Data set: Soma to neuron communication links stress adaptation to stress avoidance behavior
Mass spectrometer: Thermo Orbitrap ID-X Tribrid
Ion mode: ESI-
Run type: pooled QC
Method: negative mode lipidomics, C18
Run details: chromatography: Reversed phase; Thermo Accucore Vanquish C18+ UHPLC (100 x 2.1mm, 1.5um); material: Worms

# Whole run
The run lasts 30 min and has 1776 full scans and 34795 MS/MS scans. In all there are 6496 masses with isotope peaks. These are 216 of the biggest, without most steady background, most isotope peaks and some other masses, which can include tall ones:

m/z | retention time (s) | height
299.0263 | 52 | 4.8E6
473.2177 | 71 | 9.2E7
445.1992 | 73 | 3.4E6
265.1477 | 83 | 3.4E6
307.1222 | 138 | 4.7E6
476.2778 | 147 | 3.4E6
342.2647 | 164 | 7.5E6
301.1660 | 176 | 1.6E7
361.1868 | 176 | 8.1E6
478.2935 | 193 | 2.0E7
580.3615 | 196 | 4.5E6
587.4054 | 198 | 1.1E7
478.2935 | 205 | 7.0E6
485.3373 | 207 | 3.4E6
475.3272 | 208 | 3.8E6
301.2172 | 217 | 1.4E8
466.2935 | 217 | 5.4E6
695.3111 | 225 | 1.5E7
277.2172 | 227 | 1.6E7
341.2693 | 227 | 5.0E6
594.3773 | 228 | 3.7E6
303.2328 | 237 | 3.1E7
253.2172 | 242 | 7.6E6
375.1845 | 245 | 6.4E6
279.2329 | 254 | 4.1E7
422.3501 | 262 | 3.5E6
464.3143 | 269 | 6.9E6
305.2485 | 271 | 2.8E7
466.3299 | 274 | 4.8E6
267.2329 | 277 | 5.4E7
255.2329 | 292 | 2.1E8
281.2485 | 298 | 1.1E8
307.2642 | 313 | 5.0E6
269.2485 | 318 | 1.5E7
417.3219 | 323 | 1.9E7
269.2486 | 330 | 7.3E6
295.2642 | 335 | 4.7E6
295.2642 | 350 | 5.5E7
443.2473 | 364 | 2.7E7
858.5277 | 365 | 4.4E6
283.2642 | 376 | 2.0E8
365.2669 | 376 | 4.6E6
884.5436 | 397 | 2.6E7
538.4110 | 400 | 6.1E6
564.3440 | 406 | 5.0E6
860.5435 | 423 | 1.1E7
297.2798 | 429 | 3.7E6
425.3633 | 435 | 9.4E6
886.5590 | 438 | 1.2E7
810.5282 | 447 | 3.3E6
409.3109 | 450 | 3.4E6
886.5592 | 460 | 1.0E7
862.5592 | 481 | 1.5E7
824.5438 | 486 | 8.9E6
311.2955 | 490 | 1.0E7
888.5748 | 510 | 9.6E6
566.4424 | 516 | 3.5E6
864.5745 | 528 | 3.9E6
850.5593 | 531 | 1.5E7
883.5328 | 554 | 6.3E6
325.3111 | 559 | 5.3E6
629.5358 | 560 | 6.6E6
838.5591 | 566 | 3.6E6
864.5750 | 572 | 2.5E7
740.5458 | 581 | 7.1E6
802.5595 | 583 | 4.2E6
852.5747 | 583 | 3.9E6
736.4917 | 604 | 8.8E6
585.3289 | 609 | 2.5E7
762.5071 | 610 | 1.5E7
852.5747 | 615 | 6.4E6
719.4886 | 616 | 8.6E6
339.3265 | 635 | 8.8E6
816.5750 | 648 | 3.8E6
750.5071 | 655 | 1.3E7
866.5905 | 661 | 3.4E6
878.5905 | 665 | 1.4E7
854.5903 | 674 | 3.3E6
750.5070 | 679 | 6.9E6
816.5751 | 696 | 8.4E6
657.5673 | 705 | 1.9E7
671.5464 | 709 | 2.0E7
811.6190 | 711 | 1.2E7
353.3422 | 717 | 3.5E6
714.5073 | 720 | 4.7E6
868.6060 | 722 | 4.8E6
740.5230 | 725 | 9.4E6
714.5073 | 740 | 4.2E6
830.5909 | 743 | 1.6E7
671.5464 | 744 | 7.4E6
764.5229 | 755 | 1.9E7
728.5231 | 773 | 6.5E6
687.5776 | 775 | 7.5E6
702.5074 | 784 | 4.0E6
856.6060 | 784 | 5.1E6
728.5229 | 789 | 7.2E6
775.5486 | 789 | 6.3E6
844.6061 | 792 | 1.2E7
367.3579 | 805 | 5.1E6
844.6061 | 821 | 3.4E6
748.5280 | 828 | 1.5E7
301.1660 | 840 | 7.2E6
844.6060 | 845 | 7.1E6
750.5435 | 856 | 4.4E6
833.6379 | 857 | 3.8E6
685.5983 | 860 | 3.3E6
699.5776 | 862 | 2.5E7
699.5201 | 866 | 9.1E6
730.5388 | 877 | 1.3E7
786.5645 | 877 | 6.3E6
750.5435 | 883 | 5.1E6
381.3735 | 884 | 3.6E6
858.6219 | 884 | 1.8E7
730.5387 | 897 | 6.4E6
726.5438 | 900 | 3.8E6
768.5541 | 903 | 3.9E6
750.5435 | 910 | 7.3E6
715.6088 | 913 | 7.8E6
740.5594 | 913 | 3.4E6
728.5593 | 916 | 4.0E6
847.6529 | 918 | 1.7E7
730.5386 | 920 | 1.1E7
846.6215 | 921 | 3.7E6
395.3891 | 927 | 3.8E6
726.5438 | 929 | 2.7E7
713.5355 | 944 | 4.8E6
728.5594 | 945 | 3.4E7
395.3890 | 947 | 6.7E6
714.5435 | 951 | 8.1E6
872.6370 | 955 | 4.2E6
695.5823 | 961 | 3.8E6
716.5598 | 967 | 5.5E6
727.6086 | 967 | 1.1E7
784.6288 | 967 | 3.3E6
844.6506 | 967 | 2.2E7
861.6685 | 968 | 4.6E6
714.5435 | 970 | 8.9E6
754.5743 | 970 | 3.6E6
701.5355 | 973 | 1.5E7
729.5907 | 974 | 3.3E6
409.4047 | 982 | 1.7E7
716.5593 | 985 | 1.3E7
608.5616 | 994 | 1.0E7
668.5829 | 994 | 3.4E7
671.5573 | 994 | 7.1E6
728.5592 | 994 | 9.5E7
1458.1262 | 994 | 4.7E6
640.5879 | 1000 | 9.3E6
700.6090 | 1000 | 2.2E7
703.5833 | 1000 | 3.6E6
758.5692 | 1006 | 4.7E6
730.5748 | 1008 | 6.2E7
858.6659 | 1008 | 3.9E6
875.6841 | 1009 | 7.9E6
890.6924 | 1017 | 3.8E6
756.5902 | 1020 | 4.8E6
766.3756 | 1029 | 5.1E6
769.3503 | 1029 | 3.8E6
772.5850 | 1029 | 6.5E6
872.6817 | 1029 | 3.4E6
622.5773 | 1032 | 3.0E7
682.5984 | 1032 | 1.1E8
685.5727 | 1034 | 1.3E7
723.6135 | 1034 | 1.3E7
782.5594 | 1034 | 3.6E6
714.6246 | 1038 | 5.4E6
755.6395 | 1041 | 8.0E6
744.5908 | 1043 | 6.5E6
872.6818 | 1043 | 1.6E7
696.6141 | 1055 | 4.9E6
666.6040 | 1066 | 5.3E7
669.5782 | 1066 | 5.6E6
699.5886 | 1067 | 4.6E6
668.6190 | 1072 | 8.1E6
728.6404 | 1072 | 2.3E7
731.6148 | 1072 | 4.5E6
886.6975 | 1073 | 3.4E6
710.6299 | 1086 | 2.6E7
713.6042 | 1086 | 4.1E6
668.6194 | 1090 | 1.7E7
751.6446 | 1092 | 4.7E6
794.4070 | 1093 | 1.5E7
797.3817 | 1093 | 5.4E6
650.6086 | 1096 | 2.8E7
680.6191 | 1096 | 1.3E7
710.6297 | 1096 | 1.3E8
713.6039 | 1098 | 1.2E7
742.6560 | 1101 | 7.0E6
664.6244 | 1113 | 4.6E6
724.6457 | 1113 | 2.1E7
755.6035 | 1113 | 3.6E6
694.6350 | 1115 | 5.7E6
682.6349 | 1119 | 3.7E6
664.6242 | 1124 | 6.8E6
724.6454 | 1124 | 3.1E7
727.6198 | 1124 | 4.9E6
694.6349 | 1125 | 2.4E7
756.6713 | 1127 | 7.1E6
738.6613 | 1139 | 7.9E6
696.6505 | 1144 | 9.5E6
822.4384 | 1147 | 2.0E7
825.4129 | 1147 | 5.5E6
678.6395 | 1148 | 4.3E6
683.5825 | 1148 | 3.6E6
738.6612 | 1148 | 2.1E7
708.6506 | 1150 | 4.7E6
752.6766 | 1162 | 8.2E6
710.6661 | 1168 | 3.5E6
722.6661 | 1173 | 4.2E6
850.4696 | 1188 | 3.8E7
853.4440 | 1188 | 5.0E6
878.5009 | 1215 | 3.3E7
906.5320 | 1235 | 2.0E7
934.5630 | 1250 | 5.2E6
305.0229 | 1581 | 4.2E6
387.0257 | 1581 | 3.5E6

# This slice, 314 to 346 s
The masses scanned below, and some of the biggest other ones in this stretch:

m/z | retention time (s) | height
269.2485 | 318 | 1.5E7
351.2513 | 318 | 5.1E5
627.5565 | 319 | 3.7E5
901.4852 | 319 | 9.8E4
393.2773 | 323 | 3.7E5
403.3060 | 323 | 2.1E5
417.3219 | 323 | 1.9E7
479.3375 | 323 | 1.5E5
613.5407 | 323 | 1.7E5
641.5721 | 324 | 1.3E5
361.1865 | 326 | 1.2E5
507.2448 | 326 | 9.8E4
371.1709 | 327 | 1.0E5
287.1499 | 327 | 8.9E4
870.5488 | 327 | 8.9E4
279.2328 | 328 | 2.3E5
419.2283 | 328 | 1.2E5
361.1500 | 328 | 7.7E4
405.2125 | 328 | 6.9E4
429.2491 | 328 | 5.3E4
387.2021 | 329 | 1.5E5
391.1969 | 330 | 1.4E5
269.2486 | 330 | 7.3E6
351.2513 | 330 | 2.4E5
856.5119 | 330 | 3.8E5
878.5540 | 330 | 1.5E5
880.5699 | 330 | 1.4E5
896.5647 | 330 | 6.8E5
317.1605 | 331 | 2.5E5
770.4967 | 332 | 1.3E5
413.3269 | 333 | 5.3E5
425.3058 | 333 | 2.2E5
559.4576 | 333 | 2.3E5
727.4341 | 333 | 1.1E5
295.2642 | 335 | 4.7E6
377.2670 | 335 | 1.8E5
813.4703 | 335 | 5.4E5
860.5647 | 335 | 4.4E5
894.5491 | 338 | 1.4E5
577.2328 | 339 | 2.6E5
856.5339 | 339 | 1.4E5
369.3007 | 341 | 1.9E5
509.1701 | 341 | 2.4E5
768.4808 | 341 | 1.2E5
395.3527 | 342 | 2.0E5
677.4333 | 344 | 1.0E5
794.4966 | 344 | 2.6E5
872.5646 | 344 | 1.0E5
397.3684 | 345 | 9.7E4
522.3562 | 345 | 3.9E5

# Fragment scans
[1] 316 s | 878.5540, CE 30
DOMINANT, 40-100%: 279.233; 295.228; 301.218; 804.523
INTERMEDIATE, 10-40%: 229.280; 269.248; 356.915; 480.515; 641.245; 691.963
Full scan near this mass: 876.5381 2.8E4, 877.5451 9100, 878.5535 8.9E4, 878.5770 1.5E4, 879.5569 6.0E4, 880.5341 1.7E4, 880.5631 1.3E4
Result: C48H81NO11P-; most likely C46H78NO9P as [M+CH3COO]-. No structure assigned.
Fragment ions: 269.248 C17H33O2-; 279.233 C18H31O2-; 295.228 C18H31O3-; 301.218 C20H29O2-; 480.515 C32H66NO-

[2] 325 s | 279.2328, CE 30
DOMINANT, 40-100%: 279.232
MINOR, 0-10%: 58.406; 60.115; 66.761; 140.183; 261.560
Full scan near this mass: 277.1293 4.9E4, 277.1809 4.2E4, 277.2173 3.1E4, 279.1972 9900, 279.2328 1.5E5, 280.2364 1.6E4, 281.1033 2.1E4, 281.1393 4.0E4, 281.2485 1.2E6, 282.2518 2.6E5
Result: Tentative composition C18H31O2-. A better scan would help confirm this.

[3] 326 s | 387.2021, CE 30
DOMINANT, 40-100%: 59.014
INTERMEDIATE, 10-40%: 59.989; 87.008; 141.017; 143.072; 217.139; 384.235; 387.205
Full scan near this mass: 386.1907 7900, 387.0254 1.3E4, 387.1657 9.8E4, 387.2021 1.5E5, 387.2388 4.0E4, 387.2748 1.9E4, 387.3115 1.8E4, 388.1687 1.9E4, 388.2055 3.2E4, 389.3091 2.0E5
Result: Tentative composition C19H31O8-. The spectrum may be mixed.
Fragment ions: 59.014 C2H3O2-; 87.008 C3H3O3-; 143.072 C7H11O3-; 387.205 C19H31O8- precursor

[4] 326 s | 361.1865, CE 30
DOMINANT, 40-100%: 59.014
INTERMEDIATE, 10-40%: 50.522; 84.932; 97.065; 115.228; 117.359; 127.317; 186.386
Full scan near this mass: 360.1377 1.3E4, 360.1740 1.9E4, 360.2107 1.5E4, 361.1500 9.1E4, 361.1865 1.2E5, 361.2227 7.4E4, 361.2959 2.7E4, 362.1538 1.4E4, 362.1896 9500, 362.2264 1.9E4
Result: The ion is C17H29O8-. The spectrum may be mixed.
Fragment ions: 59.014 C2H3O2-; 97.065 C6H9O-

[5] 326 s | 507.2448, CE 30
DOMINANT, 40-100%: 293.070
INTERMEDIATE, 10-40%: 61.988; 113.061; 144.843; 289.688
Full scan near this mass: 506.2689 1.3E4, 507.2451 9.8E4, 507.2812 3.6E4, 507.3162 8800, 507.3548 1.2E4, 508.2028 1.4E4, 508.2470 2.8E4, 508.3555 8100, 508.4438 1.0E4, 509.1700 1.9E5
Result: Tentative composition C23H39O12-. This ion alone may not settle the call.

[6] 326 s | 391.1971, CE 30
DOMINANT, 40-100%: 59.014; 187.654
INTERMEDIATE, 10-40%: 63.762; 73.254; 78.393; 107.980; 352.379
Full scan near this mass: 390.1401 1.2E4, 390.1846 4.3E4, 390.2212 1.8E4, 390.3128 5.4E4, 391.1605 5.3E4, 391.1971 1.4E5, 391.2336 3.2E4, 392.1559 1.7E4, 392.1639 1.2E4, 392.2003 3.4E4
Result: Tentative composition C18H31O9-. A better scan would help confirm this. Much of the strong signal is not assigned to this ion.

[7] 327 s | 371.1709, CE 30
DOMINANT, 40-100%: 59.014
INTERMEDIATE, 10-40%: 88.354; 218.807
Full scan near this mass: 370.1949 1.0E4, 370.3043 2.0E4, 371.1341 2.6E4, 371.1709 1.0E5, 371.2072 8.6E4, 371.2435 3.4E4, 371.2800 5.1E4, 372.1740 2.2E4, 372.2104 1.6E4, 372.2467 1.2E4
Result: The ion is C18H27O8-. A better scan would help confirm this. The spectrum may be mixed.
Fragment ions: 59.014 C2H3O2-

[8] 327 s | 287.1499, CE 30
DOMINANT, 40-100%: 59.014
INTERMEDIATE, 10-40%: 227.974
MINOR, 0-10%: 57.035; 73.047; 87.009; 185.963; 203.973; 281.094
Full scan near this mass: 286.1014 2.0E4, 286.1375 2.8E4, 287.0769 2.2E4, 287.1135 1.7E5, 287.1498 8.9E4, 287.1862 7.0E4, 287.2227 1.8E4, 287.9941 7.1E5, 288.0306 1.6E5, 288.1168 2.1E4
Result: Tentative composition C14H23O6-. The spectrum may be mixed.
Fragment ions: 57.035 C3H5O-; 59.014 C2H3O2-; 87.009 C3H3O3-

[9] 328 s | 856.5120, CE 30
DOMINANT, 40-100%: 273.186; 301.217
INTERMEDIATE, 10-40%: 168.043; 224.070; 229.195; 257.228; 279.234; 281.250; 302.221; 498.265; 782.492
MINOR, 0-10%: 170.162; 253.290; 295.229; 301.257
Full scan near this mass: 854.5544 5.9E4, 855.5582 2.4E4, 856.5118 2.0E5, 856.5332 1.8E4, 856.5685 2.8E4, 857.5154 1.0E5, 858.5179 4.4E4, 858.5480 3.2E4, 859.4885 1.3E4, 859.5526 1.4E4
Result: Tentatively the lipid PC 38:10 (C46H72NO8P, [M+CH3COO]-).
Fragment ions: 168.043 C4H11NO4P-; 224.070 C7H15NO5P-; 229.195 C17H25-; 253.290 C18H37-; 257.228 C19H29-; 273.186 C18H25O2-; 295.229 C18H31O3-; 301.217 C20H29O2-

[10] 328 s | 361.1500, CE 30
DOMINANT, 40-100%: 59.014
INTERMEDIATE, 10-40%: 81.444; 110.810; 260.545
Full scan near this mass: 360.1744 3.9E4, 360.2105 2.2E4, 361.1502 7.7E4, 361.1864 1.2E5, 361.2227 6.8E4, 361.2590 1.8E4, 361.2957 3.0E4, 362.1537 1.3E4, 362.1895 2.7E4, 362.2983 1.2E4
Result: The ion is C16H25O9-. A better scan would help confirm this. The spectrum may be mixed.
Fragment ions: 59.014 C2H3O2-

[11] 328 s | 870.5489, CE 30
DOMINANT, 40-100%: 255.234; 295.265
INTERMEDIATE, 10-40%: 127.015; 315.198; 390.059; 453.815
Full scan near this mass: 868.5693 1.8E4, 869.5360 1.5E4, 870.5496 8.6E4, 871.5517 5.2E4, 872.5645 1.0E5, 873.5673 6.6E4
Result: Tentative composition C46H81NO12P-. A better scan would help confirm this.
Fragment ions: 255.234 C16H31O2-; 295.265 C19H35O2-; 315.198 C23H25N-•; 390.059 C14H17NO10P-

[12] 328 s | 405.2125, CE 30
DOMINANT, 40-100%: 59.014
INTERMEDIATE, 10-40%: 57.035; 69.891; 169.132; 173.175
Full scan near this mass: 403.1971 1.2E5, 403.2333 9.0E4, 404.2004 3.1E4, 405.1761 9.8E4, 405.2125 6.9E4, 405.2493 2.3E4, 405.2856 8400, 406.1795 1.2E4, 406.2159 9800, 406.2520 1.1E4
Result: The ion is C19H33O9-.
Fragment ions: 57.035 C3H5O-; 59.014 C2H3O2-

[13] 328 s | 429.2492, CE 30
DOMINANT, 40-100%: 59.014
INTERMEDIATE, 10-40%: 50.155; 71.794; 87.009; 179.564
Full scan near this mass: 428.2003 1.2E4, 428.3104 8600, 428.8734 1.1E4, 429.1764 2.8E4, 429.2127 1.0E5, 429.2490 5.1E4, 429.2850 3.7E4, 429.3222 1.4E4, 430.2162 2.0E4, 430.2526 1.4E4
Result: Tentative composition C22H37O8-. The spectrum may be mixed.
Fragment ions: 59.014 C2H3O2-; 87.009 C3H3O3-

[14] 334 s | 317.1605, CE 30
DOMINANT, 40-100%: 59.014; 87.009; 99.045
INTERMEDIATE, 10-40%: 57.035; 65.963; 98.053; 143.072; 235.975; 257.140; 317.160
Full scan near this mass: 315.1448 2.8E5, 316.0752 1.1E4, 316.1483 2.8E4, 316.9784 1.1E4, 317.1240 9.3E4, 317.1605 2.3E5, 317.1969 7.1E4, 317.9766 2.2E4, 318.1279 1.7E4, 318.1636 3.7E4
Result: Tentative composition C15H25O7-.
Fragment ions: 57.035 C3H5O-; 59.014 C2H3O2-; 87.009 C3H3O3-; 99.045 C5H7O2-; 143.072 C7H11O3-; 257.140 C13H21O5- loss of C2H4O2; 317.160 C15H25O7- precursor

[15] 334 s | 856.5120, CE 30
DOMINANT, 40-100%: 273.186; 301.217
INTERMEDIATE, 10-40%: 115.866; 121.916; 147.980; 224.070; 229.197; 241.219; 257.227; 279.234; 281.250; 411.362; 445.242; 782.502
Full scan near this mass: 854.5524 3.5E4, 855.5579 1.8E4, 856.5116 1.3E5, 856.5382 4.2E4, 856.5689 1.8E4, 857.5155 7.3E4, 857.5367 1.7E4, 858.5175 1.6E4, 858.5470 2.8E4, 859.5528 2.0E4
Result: Likely the lipid PC 38:10 (C46H72NO8P, [M+CH3COO]-).
Fragment ions: 147.980 C3H3NO4P-; 224.070 C7H15NO5P-; 257.227 C19H29-; 273.186 C18H25O2-; 301.217 C20H29O2-; 445.242 C32H31NO-•

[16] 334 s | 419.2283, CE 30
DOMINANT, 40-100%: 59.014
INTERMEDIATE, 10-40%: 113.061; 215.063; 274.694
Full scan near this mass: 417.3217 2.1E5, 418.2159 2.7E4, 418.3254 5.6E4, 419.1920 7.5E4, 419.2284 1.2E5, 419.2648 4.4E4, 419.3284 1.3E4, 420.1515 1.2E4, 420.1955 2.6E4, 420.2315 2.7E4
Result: Tentative composition C20H35O9-. The spectrum may be mixed.
Fragment ions: 59.014 C2H3O2-; 113.061 C6H9O2-

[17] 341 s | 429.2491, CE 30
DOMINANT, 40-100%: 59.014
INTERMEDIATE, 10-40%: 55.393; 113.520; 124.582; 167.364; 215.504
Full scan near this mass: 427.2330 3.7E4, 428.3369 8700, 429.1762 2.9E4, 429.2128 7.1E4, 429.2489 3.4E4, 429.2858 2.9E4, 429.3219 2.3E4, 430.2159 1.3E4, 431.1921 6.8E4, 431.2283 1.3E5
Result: Tentative composition C22H37O8-. A better scan would help confirm this. Much of the strong signal is not assigned to this ion. The spectrum may be mixed.

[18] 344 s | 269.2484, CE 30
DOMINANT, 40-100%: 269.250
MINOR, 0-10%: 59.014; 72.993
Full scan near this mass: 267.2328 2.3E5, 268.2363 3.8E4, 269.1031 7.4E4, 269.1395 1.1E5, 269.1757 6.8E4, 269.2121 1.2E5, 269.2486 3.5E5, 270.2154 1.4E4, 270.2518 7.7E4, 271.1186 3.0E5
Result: The ion is C17H33O2-. A better scan would help confirm this. The spectrum may be mixed.

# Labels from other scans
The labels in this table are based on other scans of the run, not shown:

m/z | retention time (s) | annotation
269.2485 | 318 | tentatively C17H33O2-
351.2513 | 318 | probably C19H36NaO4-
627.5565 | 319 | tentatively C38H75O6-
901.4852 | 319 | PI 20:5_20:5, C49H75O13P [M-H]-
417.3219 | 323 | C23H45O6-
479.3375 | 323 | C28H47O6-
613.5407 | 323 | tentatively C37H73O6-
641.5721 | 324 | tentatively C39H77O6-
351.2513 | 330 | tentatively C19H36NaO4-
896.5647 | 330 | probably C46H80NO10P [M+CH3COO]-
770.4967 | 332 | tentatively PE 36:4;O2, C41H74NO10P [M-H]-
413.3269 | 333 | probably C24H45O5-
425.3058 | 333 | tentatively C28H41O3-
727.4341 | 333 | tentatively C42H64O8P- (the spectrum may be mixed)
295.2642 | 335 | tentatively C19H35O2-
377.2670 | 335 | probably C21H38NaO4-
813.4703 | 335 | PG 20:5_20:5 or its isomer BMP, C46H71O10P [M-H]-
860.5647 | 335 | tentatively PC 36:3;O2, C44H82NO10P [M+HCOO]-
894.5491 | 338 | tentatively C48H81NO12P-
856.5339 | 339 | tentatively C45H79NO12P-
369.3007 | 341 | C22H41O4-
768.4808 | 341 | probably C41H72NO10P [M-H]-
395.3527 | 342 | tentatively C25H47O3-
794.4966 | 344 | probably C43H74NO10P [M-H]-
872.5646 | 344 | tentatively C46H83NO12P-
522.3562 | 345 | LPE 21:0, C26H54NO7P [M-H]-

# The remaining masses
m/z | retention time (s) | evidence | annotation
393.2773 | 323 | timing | probably [M+Cl]- of the molecule that gives 417.3219 (C21H42O4)
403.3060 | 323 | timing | probably [M+HCOO]- of the molecule that gives 417.3219 (C21H42O4)
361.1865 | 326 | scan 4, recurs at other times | C17H29O8- (the spectrum may be mixed) (perhaps background, or a peak's tail)
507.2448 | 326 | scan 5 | tentatively C23H39O12-
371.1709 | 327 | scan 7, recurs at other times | probably C18H27O8- (the spectrum may be mixed) (perhaps background, or a peak's tail)
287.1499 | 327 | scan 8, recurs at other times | tentatively C14H23O6- (the spectrum may be mixed) (perhaps background, or a peak's tail)
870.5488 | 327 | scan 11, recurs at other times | tentatively C46H81NO12P- (perhaps background, or a peak's tail)
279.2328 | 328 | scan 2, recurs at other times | tentatively C18H31O2- (perhaps background, or a peak's tail)
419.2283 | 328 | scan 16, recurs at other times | tentatively C20H35O9- (the spectrum may be mixed) (perhaps background, or a peak's tail)
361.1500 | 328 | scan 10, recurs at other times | probably C16H25O9- (the spectrum may be mixed) (perhaps background, or a peak's tail)
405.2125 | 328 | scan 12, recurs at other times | C19H33O9- (perhaps background, or a peak's tail)
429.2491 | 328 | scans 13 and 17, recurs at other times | tentatively C22H37O8- (the spectrum may be mixed) (perhaps background, or a peak's tail)
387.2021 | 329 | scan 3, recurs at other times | tentatively C19H31O8- (the spectrum may be mixed) (perhaps background, or a peak's tail)
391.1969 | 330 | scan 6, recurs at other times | tentatively C18H31O9- (the spectrum may be mixed) (perhaps background, or a peak's tail)
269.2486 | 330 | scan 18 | probably C17H33O2- (the spectrum may be mixed)
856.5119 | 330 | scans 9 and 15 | likely PC 38:10, C46H72NO8P [M+CH3COO]-
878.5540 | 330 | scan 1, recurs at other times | probably C46H78NO9P [M+CH3COO]- (perhaps background, or a peak's tail)
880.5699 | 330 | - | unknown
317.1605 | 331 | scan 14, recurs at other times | tentatively C15H25O7- (perhaps background, or a peak's tail)
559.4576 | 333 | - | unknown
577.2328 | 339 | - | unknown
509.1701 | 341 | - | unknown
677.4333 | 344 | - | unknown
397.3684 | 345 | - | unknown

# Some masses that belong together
- At 323 s, 3 masses probably come from one molecule, C21H42O4: 417.3219 [M+CH3COO]-, 403.3060 [M+HCOO]- and 393.2773 [M+Cl]-.